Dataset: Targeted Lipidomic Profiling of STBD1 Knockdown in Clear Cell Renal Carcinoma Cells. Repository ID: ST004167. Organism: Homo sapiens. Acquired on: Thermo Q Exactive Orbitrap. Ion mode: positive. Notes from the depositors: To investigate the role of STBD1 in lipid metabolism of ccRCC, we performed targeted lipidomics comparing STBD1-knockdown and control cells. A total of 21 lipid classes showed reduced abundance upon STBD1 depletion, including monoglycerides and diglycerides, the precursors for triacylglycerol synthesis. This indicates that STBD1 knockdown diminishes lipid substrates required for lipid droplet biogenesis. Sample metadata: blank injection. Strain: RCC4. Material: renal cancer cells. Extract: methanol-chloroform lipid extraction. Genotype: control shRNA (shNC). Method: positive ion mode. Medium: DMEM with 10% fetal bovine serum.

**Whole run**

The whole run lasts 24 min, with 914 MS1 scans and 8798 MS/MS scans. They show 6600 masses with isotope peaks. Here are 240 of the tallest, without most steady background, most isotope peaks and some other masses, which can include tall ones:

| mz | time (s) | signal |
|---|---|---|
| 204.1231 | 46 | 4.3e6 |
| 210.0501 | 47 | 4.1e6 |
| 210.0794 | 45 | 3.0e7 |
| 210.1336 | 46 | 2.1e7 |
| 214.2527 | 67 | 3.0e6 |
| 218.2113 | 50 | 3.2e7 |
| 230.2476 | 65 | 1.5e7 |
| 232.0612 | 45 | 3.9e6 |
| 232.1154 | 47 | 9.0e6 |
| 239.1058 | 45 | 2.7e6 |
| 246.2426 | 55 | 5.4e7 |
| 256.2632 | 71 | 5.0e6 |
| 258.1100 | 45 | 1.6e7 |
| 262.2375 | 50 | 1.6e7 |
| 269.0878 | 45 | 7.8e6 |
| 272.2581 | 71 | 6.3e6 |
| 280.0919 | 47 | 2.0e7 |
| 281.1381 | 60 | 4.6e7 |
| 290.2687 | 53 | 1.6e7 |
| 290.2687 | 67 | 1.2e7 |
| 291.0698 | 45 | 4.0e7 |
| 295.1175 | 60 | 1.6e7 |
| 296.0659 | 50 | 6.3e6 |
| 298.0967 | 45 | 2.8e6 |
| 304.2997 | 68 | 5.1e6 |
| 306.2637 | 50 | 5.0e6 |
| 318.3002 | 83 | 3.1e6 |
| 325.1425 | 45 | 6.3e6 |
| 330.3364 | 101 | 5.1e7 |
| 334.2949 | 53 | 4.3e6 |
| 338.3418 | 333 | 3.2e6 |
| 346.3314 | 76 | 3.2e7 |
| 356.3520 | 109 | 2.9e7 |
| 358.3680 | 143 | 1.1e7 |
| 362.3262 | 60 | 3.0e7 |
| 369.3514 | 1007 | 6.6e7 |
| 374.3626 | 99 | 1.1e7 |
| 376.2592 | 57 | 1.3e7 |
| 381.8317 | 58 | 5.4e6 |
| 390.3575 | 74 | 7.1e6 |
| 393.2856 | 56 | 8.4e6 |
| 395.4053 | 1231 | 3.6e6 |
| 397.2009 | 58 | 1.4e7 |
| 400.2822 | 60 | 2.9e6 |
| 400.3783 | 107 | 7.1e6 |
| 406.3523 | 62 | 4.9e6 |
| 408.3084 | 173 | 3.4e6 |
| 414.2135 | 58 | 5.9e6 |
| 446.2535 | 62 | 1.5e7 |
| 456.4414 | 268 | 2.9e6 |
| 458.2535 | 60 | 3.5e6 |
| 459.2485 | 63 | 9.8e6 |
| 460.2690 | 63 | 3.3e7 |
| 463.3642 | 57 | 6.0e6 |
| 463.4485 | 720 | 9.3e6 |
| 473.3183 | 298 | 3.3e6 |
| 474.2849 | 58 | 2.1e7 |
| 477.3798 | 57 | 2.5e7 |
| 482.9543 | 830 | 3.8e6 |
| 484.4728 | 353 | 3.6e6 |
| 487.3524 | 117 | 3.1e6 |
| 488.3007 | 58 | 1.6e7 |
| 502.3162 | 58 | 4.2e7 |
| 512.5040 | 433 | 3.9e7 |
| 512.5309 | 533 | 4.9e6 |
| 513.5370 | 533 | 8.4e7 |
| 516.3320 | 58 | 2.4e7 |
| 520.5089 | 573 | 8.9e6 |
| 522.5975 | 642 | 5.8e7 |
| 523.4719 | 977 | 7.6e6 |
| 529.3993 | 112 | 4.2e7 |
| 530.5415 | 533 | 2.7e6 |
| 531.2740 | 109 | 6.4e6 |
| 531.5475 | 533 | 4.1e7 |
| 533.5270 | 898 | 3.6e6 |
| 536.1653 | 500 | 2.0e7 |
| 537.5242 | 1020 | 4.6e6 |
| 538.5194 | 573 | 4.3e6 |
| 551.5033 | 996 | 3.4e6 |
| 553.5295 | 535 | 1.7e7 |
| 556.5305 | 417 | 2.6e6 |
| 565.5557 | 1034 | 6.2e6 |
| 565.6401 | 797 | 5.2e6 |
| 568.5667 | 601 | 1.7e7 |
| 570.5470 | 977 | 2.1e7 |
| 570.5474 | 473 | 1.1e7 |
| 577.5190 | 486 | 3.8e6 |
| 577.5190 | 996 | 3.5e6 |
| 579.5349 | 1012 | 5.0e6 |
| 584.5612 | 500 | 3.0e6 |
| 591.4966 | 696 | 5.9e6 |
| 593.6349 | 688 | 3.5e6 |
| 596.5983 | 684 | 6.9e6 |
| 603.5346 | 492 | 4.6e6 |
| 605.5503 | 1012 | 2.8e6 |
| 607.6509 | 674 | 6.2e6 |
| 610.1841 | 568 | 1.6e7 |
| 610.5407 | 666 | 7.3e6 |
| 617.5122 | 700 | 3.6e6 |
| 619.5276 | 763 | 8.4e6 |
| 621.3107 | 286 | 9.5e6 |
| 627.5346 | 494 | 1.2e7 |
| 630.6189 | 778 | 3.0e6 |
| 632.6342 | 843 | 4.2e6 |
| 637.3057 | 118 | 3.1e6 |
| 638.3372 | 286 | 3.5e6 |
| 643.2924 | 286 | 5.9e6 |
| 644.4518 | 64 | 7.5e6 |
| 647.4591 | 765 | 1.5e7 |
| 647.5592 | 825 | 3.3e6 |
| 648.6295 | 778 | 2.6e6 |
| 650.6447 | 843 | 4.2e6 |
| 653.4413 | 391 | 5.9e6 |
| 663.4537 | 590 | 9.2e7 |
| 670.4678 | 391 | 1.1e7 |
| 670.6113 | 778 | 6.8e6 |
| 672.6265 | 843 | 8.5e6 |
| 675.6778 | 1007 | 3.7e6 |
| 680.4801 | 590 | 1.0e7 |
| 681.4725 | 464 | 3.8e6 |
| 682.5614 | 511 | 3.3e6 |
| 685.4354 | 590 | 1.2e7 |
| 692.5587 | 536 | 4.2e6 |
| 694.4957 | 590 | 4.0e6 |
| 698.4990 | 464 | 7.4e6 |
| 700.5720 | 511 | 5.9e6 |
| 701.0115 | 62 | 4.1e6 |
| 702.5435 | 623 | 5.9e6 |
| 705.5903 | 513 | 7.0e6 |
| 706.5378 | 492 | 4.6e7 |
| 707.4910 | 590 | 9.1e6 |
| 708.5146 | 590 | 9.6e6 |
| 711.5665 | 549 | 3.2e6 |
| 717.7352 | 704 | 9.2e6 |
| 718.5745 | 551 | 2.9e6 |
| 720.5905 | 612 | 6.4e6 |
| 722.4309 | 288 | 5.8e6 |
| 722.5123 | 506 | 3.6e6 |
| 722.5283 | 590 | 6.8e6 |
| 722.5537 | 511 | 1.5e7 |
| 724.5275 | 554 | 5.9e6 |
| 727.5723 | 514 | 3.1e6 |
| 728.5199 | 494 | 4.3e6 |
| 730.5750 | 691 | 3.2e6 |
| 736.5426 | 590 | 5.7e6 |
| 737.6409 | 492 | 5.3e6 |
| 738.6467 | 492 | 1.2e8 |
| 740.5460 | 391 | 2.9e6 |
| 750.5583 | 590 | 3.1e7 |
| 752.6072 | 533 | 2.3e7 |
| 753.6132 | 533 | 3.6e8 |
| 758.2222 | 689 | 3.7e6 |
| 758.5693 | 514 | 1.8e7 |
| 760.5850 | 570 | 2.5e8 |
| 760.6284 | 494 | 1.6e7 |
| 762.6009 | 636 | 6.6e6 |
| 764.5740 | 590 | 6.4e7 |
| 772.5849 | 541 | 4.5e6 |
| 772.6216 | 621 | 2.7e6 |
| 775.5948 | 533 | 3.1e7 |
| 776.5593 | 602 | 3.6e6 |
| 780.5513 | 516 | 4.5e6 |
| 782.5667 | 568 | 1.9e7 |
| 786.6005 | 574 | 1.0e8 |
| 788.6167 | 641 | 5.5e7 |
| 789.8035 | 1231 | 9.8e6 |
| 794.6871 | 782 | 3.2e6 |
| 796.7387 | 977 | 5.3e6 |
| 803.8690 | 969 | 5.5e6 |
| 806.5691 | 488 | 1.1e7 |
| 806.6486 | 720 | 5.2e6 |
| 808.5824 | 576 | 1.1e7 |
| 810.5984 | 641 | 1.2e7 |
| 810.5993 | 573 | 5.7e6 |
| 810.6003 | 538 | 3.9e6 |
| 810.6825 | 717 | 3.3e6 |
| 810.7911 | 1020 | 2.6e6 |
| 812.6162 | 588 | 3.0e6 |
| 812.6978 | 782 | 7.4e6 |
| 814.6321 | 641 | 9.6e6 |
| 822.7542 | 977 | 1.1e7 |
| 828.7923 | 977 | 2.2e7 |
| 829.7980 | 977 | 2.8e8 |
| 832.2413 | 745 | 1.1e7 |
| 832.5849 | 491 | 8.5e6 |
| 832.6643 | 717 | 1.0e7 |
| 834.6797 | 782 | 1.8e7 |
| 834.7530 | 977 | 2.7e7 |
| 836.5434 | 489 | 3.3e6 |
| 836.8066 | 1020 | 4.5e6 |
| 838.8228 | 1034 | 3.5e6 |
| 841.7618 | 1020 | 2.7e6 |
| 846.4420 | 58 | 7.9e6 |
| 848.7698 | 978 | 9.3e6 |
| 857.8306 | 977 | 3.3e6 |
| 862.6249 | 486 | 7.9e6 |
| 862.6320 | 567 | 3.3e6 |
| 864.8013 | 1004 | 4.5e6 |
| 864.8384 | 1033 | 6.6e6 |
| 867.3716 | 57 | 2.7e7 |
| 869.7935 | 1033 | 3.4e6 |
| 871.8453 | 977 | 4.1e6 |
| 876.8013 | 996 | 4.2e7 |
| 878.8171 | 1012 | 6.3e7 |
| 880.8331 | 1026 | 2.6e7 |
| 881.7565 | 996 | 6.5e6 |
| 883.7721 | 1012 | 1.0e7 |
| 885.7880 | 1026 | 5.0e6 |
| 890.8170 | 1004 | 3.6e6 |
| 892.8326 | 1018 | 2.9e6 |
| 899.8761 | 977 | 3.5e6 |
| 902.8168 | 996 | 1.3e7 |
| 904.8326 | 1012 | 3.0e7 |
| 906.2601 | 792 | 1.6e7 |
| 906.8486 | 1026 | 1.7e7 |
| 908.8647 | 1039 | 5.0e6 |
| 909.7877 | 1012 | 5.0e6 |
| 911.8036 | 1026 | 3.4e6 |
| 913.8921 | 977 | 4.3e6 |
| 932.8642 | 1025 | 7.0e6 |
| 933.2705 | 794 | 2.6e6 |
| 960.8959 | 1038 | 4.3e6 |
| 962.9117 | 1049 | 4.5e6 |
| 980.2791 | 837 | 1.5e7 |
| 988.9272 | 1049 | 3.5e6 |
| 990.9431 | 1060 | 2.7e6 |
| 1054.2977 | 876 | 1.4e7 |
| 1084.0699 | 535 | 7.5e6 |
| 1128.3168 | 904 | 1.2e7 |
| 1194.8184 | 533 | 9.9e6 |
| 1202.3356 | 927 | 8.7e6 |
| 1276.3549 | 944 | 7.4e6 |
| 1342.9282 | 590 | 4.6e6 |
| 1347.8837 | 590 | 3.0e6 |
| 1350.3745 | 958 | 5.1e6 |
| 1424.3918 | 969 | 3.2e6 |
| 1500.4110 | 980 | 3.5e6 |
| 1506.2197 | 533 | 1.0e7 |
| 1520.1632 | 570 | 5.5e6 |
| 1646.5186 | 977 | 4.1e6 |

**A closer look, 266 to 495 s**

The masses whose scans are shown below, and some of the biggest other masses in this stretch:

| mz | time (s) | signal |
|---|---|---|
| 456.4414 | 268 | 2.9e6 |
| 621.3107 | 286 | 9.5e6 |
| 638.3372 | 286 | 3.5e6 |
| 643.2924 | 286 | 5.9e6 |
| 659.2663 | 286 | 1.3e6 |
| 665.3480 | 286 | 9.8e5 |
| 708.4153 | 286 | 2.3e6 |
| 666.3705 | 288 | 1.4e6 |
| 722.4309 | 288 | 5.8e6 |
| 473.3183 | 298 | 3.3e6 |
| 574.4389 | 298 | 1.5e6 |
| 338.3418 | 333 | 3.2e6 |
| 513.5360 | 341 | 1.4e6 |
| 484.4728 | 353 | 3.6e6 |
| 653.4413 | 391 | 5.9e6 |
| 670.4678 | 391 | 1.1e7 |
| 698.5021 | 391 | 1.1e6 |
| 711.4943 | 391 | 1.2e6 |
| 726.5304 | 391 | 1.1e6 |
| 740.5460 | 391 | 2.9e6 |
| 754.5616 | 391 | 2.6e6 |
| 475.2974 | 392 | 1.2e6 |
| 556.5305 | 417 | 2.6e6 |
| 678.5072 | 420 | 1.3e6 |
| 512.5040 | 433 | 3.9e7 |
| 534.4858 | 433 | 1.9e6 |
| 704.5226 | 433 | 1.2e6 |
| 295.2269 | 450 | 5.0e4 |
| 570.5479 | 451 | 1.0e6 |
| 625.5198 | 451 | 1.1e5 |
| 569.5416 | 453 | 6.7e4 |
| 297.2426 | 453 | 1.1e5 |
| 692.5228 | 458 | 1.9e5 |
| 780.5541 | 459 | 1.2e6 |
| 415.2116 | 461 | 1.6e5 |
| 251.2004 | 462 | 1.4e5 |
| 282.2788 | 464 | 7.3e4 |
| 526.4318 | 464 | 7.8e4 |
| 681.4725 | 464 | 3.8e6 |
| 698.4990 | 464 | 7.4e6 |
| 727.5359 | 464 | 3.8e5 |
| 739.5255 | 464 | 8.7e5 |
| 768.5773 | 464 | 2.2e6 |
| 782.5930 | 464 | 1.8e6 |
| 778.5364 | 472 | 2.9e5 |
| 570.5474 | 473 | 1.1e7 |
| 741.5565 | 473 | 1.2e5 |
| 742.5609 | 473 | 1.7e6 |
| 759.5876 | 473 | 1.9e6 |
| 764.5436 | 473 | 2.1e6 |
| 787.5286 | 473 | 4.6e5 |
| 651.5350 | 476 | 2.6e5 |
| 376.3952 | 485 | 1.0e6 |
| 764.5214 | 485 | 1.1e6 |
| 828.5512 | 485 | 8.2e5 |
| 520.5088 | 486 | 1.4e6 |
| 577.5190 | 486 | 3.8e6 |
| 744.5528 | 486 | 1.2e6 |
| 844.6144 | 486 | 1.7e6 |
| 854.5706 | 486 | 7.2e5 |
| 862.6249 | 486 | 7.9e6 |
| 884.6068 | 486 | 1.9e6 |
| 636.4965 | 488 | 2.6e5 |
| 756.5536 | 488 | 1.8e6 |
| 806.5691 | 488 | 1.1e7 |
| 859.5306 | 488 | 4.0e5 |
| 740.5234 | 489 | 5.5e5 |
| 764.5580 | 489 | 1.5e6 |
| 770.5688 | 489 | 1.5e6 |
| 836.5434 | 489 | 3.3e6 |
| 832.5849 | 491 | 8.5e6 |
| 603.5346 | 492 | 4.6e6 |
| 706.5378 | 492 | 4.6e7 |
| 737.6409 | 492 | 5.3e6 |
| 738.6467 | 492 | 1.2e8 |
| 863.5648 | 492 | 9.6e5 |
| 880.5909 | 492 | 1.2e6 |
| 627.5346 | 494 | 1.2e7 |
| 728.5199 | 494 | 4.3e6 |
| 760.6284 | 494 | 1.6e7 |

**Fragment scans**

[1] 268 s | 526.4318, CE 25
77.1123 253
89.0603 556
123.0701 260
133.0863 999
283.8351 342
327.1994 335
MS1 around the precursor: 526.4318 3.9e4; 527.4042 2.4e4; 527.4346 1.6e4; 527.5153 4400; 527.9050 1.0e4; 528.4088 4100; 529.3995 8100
Ion formula probably C27H60NO8+. This scan alone may not settle the call. (p = 0.73)

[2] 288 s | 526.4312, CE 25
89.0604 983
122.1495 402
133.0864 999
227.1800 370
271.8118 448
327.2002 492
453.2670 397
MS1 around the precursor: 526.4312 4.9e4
C27H60NO8+; most likely C27H56O8 as [M+NH4]+. No structure assigned. This scan alone may not settle the call. (p = 0.92).
Ranked candidates for C27H56O8 [M+NH4]+:
- CCCCCCCCCCCCCOCCOCCOCCOCCOCCOCCOCCO 17%
- CCCCCCCCCCCC(C)OCCOCCOCCOCCOCCOCCOCCO (in silico) 9%
- none of these 74%
Peak formulas, by exact mass:
- 227.1800 C17H23+

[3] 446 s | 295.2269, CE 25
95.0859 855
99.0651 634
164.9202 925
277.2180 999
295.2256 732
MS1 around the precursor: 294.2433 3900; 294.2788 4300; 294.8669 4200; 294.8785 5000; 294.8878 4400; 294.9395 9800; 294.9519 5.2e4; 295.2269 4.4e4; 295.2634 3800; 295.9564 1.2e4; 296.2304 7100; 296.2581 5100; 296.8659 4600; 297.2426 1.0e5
The ion is C18H31O3+. (p = 0.93).
Peak formulas, by exact mass:
- 95.0859 C7H11+
- 277.2180 C18H29O2+ (loss of H2O)
- 295.2256 C18H31O3+ precursor

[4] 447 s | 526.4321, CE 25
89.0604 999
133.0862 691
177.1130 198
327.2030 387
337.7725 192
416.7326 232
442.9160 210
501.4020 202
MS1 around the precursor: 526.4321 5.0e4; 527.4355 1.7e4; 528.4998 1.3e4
C27H60NO8+; most likely C27H56O8 as [M+NH4]+. No structure assigned. (p = 0.95).
Ranked candidates for C27H56O8 [M+NH4]+:
- CCCCCCCCCCCCCOCCOCCOCCOCCOCCOCCOCCO 19%
- CCCCCCCCCCCC(C)OCCOCCOCCOCCOCCOCCOCCO (in silico) 10%
- none of these 71%
Peak formulas, by exact mass:
- 327.2030 C14H31O8+

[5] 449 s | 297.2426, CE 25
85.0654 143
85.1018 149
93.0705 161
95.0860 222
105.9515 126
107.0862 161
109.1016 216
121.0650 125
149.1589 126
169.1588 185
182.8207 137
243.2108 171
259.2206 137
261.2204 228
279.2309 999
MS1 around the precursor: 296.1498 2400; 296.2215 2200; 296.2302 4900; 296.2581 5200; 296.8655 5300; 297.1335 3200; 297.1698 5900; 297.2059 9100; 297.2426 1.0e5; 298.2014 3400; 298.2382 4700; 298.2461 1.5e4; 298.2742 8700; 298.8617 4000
The ion is C18H33O3+.

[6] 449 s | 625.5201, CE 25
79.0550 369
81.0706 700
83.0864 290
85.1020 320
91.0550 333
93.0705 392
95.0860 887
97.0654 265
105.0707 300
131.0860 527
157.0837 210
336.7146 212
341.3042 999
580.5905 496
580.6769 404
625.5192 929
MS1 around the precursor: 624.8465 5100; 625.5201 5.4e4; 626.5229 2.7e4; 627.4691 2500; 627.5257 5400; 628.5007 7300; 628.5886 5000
The ion is C41H69O4+. This scan alone may not settle the call. (p = 0.92).
Peak formulas, by exact mass:
- 79.0550 C6H7+
- 81.0706 C6H9+
- 83.0864 C6H11+
- 85.1020 C6H13+
- 91.0550 C7H7+
- 93.0705 C7H9+
- 95.0860 C7H11+
- 97.0654 C6H9O+
- 105.0707 C8H9+
- 131.0860 C10H11+
- 625.5192 C41H69O4+ precursor

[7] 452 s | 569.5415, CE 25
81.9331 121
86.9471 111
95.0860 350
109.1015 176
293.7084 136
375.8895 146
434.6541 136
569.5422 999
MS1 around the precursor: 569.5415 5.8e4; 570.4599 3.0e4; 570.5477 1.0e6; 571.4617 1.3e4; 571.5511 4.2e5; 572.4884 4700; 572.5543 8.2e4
Reads as inorganic or metal-containing ion. (p = 0.65)

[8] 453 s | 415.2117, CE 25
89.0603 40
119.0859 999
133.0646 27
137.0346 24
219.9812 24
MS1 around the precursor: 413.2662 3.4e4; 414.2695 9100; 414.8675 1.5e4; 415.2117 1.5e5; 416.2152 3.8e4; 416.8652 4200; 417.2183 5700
Ion formula probably C24H31O6+. (p = 0.78).
Ranked candidates for C24H30O6 [M+H]+:
- CCc1ccc(C2OC3COC(c4ccc(CC)cc4)OC3C(C(O)CO)O2)cc1 17%
- Dimethyldibenzylidene sorbitol, Cc1ccc(C2OC3COC(c4ccc(C)c(C)c4)OC3C(C(O)CO)O2)cc1C 8%
- none of these 75%
Peak formulas, by exact mass:
- 119.0859 C9H11+

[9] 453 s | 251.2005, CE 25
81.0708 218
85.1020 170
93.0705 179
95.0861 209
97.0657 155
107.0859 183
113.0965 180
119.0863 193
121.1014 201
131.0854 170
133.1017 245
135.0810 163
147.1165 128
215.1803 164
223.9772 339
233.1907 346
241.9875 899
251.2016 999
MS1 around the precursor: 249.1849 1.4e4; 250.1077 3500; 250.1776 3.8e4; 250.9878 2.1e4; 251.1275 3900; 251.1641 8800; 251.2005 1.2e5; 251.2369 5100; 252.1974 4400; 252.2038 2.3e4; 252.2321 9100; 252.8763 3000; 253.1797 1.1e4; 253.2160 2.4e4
The ion is C16H27O2+. (p = 0.91).
Peak formulas, by exact mass:
- 81.0708 C6H9+
- 85.1020 C6H13+
- 93.0705 C7H9+
- 95.0861 C7H11+
- 97.0657 C6H9O+
- 107.0859 C8H11+
- 113.0965 C7H13O+
- 119.0863 C9H11+
- 121.1014 C9H13+
- 131.0854 C10H11+
- 133.1017 C10H13+
- 135.0810 C9H11O+
- 147.1165 C11H15+
- 215.1803 C16H23+ (loss of 2 H2O)
- 233.1907 C16H25O+ (loss of H2O)
- 251.2016 C16H27O2+ precursor

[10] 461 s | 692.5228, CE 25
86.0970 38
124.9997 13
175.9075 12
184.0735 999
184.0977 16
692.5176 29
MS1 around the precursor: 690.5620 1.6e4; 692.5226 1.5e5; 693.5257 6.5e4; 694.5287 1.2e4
Level 3: PC 29:0 | C37H74NO8P | [M+H]+. Only the total of carbons and double bonds is known.
Peak formulas, by exact mass:
- 184.0735 C5H15NO4P+
- 692.5176 C37H75NO8P+ precursor

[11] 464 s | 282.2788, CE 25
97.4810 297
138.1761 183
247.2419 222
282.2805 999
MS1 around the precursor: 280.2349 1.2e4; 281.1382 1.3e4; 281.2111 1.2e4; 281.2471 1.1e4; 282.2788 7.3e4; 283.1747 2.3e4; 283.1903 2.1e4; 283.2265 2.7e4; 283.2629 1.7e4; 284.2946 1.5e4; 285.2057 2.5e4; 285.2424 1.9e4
Ion formula probably C18H36NO+. This scan alone may not settle the call.

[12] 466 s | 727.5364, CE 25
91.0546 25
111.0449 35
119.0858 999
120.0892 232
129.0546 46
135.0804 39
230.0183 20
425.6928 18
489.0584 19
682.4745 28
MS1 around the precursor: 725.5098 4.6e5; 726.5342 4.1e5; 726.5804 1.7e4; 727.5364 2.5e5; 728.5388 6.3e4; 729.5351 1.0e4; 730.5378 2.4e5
Candidate ion formulas, none certain: C41H75O10+ 0.49. Low-mass fragments fit 119.0858 C9H11+.

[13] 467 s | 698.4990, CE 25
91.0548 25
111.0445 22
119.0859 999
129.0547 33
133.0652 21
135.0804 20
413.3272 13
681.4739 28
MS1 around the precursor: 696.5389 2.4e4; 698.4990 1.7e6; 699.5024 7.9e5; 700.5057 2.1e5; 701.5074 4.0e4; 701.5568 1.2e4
Ion formula probably C42H68NO7+. (p = 0.72).
Peak formulas, by exact mass:
- 119.0859 C9H11+

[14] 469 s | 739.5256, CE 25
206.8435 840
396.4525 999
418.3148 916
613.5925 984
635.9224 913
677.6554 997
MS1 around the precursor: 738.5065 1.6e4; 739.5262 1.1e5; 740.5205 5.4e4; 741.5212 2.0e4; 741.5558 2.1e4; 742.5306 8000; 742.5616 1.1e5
Ion formula probably C44H71N2O7+. This ion alone may not settle the call. Some main peaks are unassigned, so the spectrum may be mixed.

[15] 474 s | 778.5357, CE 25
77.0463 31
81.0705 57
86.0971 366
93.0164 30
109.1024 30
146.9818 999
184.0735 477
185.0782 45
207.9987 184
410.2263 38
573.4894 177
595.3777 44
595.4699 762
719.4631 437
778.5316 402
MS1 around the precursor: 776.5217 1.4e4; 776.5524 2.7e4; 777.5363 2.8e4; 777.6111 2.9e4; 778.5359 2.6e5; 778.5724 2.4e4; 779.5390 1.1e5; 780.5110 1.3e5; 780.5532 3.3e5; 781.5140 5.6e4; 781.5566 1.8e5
C42H78NNaO8P+; most likely C42H78NO8P as [M+Na]+. No structure assigned. (p = 0.95).
Peak formulas, by exact mass:
- 81.0705 C6H9+
- 86.0971 C5H12N+
- 146.9818 C2H5NaO4P+
- 207.9987 C3H8NNaO6P+
- 778.5316 C42H78NNaO8P+ precursor

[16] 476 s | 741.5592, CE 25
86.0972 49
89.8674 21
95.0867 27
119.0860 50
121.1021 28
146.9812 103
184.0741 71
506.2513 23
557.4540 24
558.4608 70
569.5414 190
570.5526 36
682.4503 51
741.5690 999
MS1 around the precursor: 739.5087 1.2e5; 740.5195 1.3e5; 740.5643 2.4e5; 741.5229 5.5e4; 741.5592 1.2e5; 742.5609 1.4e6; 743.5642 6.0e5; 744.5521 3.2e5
Low-mass fragments fit 121.1021 C9H13+, 119.0860 C9H11+, 86.0972 C5H12N+.

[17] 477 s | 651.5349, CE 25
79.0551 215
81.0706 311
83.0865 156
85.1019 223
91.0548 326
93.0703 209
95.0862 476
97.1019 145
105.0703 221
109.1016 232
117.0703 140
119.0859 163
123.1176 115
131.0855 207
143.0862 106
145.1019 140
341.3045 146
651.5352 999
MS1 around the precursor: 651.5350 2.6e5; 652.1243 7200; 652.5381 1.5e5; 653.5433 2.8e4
C43H71O4+; most likely C43H72O5 as [M+H-H2O]+. No structure assigned. (p = 0.90).
Peak formulas, by exact mass:
- 79.0551 C6H7+
- 81.0706 C6H9+
- 83.0865 C6H11+
- 85.1019 C6H13+
- 91.0548 C7H7+
- 93.0703 C7H9+
- 95.0862 C7H11+
- 97.1019 C7H13+
- 105.0703 C8H9+
- 109.1016 C8H13+
- 117.0703 C9H9+
- 119.0859 C9H11+
- 123.1176 C9H15+
- 131.0855 C10H11+
- 143.0862 C11H11+
- 145.1019 C11H13+
- 651.5352 C43H71O4+ precursor

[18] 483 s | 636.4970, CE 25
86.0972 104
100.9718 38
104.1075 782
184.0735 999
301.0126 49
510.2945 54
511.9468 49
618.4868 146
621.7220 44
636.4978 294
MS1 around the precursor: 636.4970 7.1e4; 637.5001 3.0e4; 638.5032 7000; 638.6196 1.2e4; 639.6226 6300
Tentatively the lipid LPC 26:0 (C34H70NO7P, [M+H]+). (p = 0.57).
Peak formulas, by exact mass:
- 86.0972 C5H12N+
- 104.1075 C5H14NO+
- 184.0735 C5H15NO4P+
- 618.4868 C34H69NO6P+ (loss of H2O)
- 636.4978 C34H71NO7P+ precursor

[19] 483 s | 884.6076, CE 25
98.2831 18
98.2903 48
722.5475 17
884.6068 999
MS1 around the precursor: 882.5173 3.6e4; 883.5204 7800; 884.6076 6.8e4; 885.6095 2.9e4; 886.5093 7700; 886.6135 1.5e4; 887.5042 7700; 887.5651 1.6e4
The ion is C46H87NNaO13+. This ion alone may not settle the call.

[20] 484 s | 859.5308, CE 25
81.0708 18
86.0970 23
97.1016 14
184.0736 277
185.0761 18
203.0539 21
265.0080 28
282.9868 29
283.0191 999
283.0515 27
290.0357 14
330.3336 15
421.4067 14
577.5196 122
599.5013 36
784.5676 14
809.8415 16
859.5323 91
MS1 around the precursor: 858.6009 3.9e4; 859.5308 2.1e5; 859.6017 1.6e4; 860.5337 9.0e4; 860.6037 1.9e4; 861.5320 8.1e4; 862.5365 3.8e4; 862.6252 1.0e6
Ion formula probably C43H81NaO13P+.

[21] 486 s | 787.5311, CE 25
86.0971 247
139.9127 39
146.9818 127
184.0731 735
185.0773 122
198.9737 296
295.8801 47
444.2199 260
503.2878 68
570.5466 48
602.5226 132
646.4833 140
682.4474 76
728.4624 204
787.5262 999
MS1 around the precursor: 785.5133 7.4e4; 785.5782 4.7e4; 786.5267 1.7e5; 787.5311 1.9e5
Losses from the precursor: C3H9N to 728.4624. Low-mass fragments fit 86.0971 C5H12N+.

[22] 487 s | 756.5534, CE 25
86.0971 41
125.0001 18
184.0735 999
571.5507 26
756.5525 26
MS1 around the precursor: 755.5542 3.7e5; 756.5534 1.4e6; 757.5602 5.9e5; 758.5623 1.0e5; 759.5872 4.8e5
C42H79NO8P+; most likely C42H78NO8P as [M+H]+. No structure assigned. (p = 0.95). Class: Glycerophospholipids.
Peak formulas, by exact mass:
- 86.0971 C5H12N+
- 184.0735 C5H15NO4P+
- 756.5525 C42H79NO8P+ precursor

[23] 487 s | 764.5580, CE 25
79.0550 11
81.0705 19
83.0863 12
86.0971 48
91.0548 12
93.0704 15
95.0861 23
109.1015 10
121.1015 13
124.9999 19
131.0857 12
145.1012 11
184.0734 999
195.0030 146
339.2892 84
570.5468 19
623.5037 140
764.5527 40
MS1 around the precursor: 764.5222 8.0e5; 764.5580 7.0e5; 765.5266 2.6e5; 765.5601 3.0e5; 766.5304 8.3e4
C44H79NO7P+; most likely C44H78NO7P as [M+H]+. No structure assigned. (p = 0.93).
Peak formulas, by exact mass:
- 86.0971 C5H12N+
- 184.0734 C5H15NO4P+
- 623.5037 C34H72O7P+

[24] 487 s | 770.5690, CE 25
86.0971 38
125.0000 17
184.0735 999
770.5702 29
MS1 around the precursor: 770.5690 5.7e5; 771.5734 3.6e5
The ion is C43H81NO8P+. (p = 0.99). Class: Glycerophospholipids.
Peak formulas, by exact mass:
- 184.0735 C5H15NO4P+
- 770.5702 C43H81NO8P+ precursor

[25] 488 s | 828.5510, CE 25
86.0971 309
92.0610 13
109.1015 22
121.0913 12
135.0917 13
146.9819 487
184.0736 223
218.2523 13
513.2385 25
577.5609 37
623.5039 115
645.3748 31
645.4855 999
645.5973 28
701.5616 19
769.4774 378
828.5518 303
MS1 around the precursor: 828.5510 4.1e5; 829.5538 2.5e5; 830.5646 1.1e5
C46H80NNaO8P+; most likely C46H80NO8P as [M+Na]+. No structure assigned. (p = 0.95).
Peak formulas, by exact mass:
- 86.0971 C5H12N+
- 146.9819 C2H5NaO4P+
- 645.4855 C34H71NaO7P+
- 828.5518 C46H80NNaO8P+ precursor

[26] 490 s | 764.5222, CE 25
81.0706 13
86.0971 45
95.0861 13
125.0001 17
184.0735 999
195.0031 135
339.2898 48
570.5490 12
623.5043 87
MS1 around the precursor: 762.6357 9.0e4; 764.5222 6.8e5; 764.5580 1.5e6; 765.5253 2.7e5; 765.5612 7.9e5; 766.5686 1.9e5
The ion is C43H75NO8P+. (p = 0.99).
Peak formulas, by exact mass:
- 86.0971 C5H12N+
- 184.0735 C5H15NO4P+
- 339.2898 C21H39O3+

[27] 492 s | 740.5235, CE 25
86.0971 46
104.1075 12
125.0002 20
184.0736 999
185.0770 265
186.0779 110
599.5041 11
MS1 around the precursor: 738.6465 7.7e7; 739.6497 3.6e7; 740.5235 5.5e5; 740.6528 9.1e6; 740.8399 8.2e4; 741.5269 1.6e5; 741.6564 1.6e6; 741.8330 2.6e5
C41H75NO8P+; most likely C41H74NO8P as [M+H]+. No structure assigned. (p = 0.93).
Peak formulas, by exact mass:
- 86.0971 C5H12N+
- 184.0736 C5H15NO4P+

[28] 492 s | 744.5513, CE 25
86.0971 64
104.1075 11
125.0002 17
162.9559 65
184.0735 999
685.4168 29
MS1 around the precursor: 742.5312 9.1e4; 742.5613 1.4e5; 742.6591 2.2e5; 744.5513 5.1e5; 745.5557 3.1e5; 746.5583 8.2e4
The ion is C41H79NO8P+. (p = 1.00).
Peak formulas, by exact mass:
- 86.0971 C5H12N+
- 184.0735 C5H15NO4P+

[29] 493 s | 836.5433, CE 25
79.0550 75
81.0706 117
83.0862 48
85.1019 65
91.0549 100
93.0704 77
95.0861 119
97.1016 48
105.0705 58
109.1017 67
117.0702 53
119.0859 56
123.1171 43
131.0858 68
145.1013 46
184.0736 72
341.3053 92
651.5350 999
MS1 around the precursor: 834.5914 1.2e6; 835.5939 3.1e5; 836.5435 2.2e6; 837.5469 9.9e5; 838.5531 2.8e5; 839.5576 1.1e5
Level 3: PS 40:6 | C46H78NO10P | [M+H]+.
Peak formulas, by exact mass:
- 79.0550 C6H7+
- 81.0706 C6H9+
- 83.0862 C6H11+
- 85.1019 C6H13+
- 91.0549 C7H7+
- 93.0704 C7H9+
- 95.0861 C7H11+
- 97.1016 C7H13+
- 105.0705 C8H9+
- 109.1017 C8H13+
- 117.0702 C9H9+
- 119.0859 C9H11+
- 123.1171 C9H15+
- 131.0858 C10H11+
- 145.1013 C11H13+

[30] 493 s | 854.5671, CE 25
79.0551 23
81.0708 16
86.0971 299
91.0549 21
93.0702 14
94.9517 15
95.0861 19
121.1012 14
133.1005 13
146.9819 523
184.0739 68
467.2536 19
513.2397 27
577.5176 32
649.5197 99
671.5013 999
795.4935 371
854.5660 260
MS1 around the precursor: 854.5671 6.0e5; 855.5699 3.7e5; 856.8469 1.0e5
C48H82NNaO8P+; most likely C48H82NO8P as [M+Na]+. No structure assigned. (p = 0.94).
Peak formulas, by exact mass:
- 86.0971 C5H12N+
- 146.9819 C2H5NaO4P+
- 671.5013 C36H73NaO7P+
- 854.5660 C48H82NNaO8P+ precursor

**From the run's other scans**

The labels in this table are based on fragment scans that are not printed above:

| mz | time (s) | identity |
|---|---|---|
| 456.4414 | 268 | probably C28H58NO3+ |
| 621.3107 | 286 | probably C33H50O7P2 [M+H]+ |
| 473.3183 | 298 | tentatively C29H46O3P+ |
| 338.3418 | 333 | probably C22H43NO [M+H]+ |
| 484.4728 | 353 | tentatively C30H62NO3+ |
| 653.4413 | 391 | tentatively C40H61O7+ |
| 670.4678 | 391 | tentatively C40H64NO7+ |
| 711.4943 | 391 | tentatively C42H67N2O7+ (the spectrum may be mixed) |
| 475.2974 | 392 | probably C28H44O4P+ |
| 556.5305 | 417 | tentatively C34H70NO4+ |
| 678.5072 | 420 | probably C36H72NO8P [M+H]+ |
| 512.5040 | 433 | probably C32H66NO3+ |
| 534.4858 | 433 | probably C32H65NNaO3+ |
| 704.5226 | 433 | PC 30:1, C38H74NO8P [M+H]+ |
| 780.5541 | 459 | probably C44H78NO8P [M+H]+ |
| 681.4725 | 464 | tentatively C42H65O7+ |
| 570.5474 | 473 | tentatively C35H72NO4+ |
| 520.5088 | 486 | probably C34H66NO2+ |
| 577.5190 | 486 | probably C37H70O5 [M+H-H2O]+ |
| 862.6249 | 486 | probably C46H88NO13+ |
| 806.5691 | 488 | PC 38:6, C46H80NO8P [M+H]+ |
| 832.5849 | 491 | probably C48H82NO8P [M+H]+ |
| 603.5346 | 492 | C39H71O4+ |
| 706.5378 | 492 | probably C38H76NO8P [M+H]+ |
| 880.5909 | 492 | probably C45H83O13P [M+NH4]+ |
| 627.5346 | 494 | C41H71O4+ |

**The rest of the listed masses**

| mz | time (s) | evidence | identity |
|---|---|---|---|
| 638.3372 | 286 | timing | probably [M+NH4]+ of the molecule that gives 621.3107 (C33H50O7P2) |
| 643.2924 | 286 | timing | probably [M+Na]+ of the molecule that gives 621.3107 (C33H50O7P2) |
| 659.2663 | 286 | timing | probably [M+K]+ of the molecule that gives 621.3107 (C33H50O7P2) |
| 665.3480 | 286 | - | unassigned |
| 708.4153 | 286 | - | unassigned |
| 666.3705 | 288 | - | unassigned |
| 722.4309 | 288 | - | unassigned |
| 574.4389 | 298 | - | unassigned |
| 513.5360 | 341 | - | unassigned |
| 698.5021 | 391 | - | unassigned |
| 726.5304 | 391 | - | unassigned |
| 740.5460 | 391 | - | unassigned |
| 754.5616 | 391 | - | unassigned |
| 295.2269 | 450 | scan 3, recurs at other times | C18H31O3+ (perhaps background, or a peak's tail) |
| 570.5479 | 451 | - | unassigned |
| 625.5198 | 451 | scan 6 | probably C41H69O4+ |
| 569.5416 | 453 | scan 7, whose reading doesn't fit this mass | unassigned |
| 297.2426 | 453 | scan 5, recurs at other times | probably C18H33O3+ (perhaps background, or a peak's tail) |
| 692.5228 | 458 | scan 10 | PC 29:0, C37H74NO8P [M+H]+ |
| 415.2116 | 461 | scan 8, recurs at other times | tentatively C24H31O6+ (perhaps background, or a peak's tail) |
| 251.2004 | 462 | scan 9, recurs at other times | C16H27O2+ (perhaps background, or a peak's tail) |
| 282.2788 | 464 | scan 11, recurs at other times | tentatively C18H36NO+ (perhaps background, or a peak's tail) |
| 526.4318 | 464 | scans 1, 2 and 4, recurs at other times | probably C27H56O8 [M+NH4]+ (perhaps background, or a peak's tail) |
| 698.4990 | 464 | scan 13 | tentatively C42H68NO7+ |
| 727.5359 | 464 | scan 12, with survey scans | probably an isotope peak of 726.5336 |
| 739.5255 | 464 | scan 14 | tentatively C44H71N2O7+ (the spectrum may be mixed) |
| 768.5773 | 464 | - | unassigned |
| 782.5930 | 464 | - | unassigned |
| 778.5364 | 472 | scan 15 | probably C42H78NO8P [M+Na]+ |
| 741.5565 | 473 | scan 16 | unassigned |
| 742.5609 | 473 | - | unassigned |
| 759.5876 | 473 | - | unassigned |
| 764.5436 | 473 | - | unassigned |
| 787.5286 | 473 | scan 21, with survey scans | probably an isotope peak of 786.5252 |
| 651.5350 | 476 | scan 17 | probably C43H72O5 [M+H-H2O]+ |
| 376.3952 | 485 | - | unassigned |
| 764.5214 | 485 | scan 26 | C43H75NO8P+ |
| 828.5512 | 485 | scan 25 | probably C46H80NO8P [M+Na]+ |
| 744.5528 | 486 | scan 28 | C41H79NO8P+ |
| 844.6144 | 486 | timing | probably [M+H-H2O]+ of the molecule that gives 862.6249 (C46H87NO13) |
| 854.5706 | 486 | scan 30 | probably C48H82NO8P [M+Na]+ |
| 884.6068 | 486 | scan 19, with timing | probably [M+Na]+ of the molecule that gives 862.6249 (C46H87NO13) |
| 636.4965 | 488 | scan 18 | tentatively LPC 26:0, C34H70NO7P [M+H]+ |
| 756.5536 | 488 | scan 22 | probably C42H78NO8P [M+H]+ |
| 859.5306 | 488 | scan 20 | tentatively C43H81NaO13P+ |
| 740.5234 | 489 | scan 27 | probably C41H74NO8P [M+H]+ |
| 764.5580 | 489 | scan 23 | probably C44H78NO7P [M+H]+ |
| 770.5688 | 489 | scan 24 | C43H81NO8P+ |
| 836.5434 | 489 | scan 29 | PS 40:6, C46H78NO10P [M+H]+ |
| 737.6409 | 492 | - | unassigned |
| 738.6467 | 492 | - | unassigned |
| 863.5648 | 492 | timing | probably [M+H]+ of the molecule that gives 880.5909 (C45H83O13P) |
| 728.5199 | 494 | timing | probably [M+Na]+ of the molecule that gives 706.5378 (C38H76NO8P) |
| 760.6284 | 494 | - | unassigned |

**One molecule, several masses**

- At 286 s, 4 masses probably come from one molecule, C33H50O7P2: 621.3107 [M+H]+, 643.2924 [M+Na]+, 638.3372 [M+NH4]+ and 659.2663 [M+K]+.
- At 486 s, 3 masses probably come from one molecule, C46H87NO13: 862.6249 [M+H]+, 884.6068 [M+Na]+ and 844.6144 [M+H-H2O]+.
- At 492 s, 2 masses probably come from one molecule, C38H76NO8P: 706.5378 [M+H]+ and 728.5199 [M+Na]+.
- At 492 s, 2 masses probably come from one molecule, C45H83O13P: 880.5909 [M+NH4]+ and 863.5648 [M+H]+.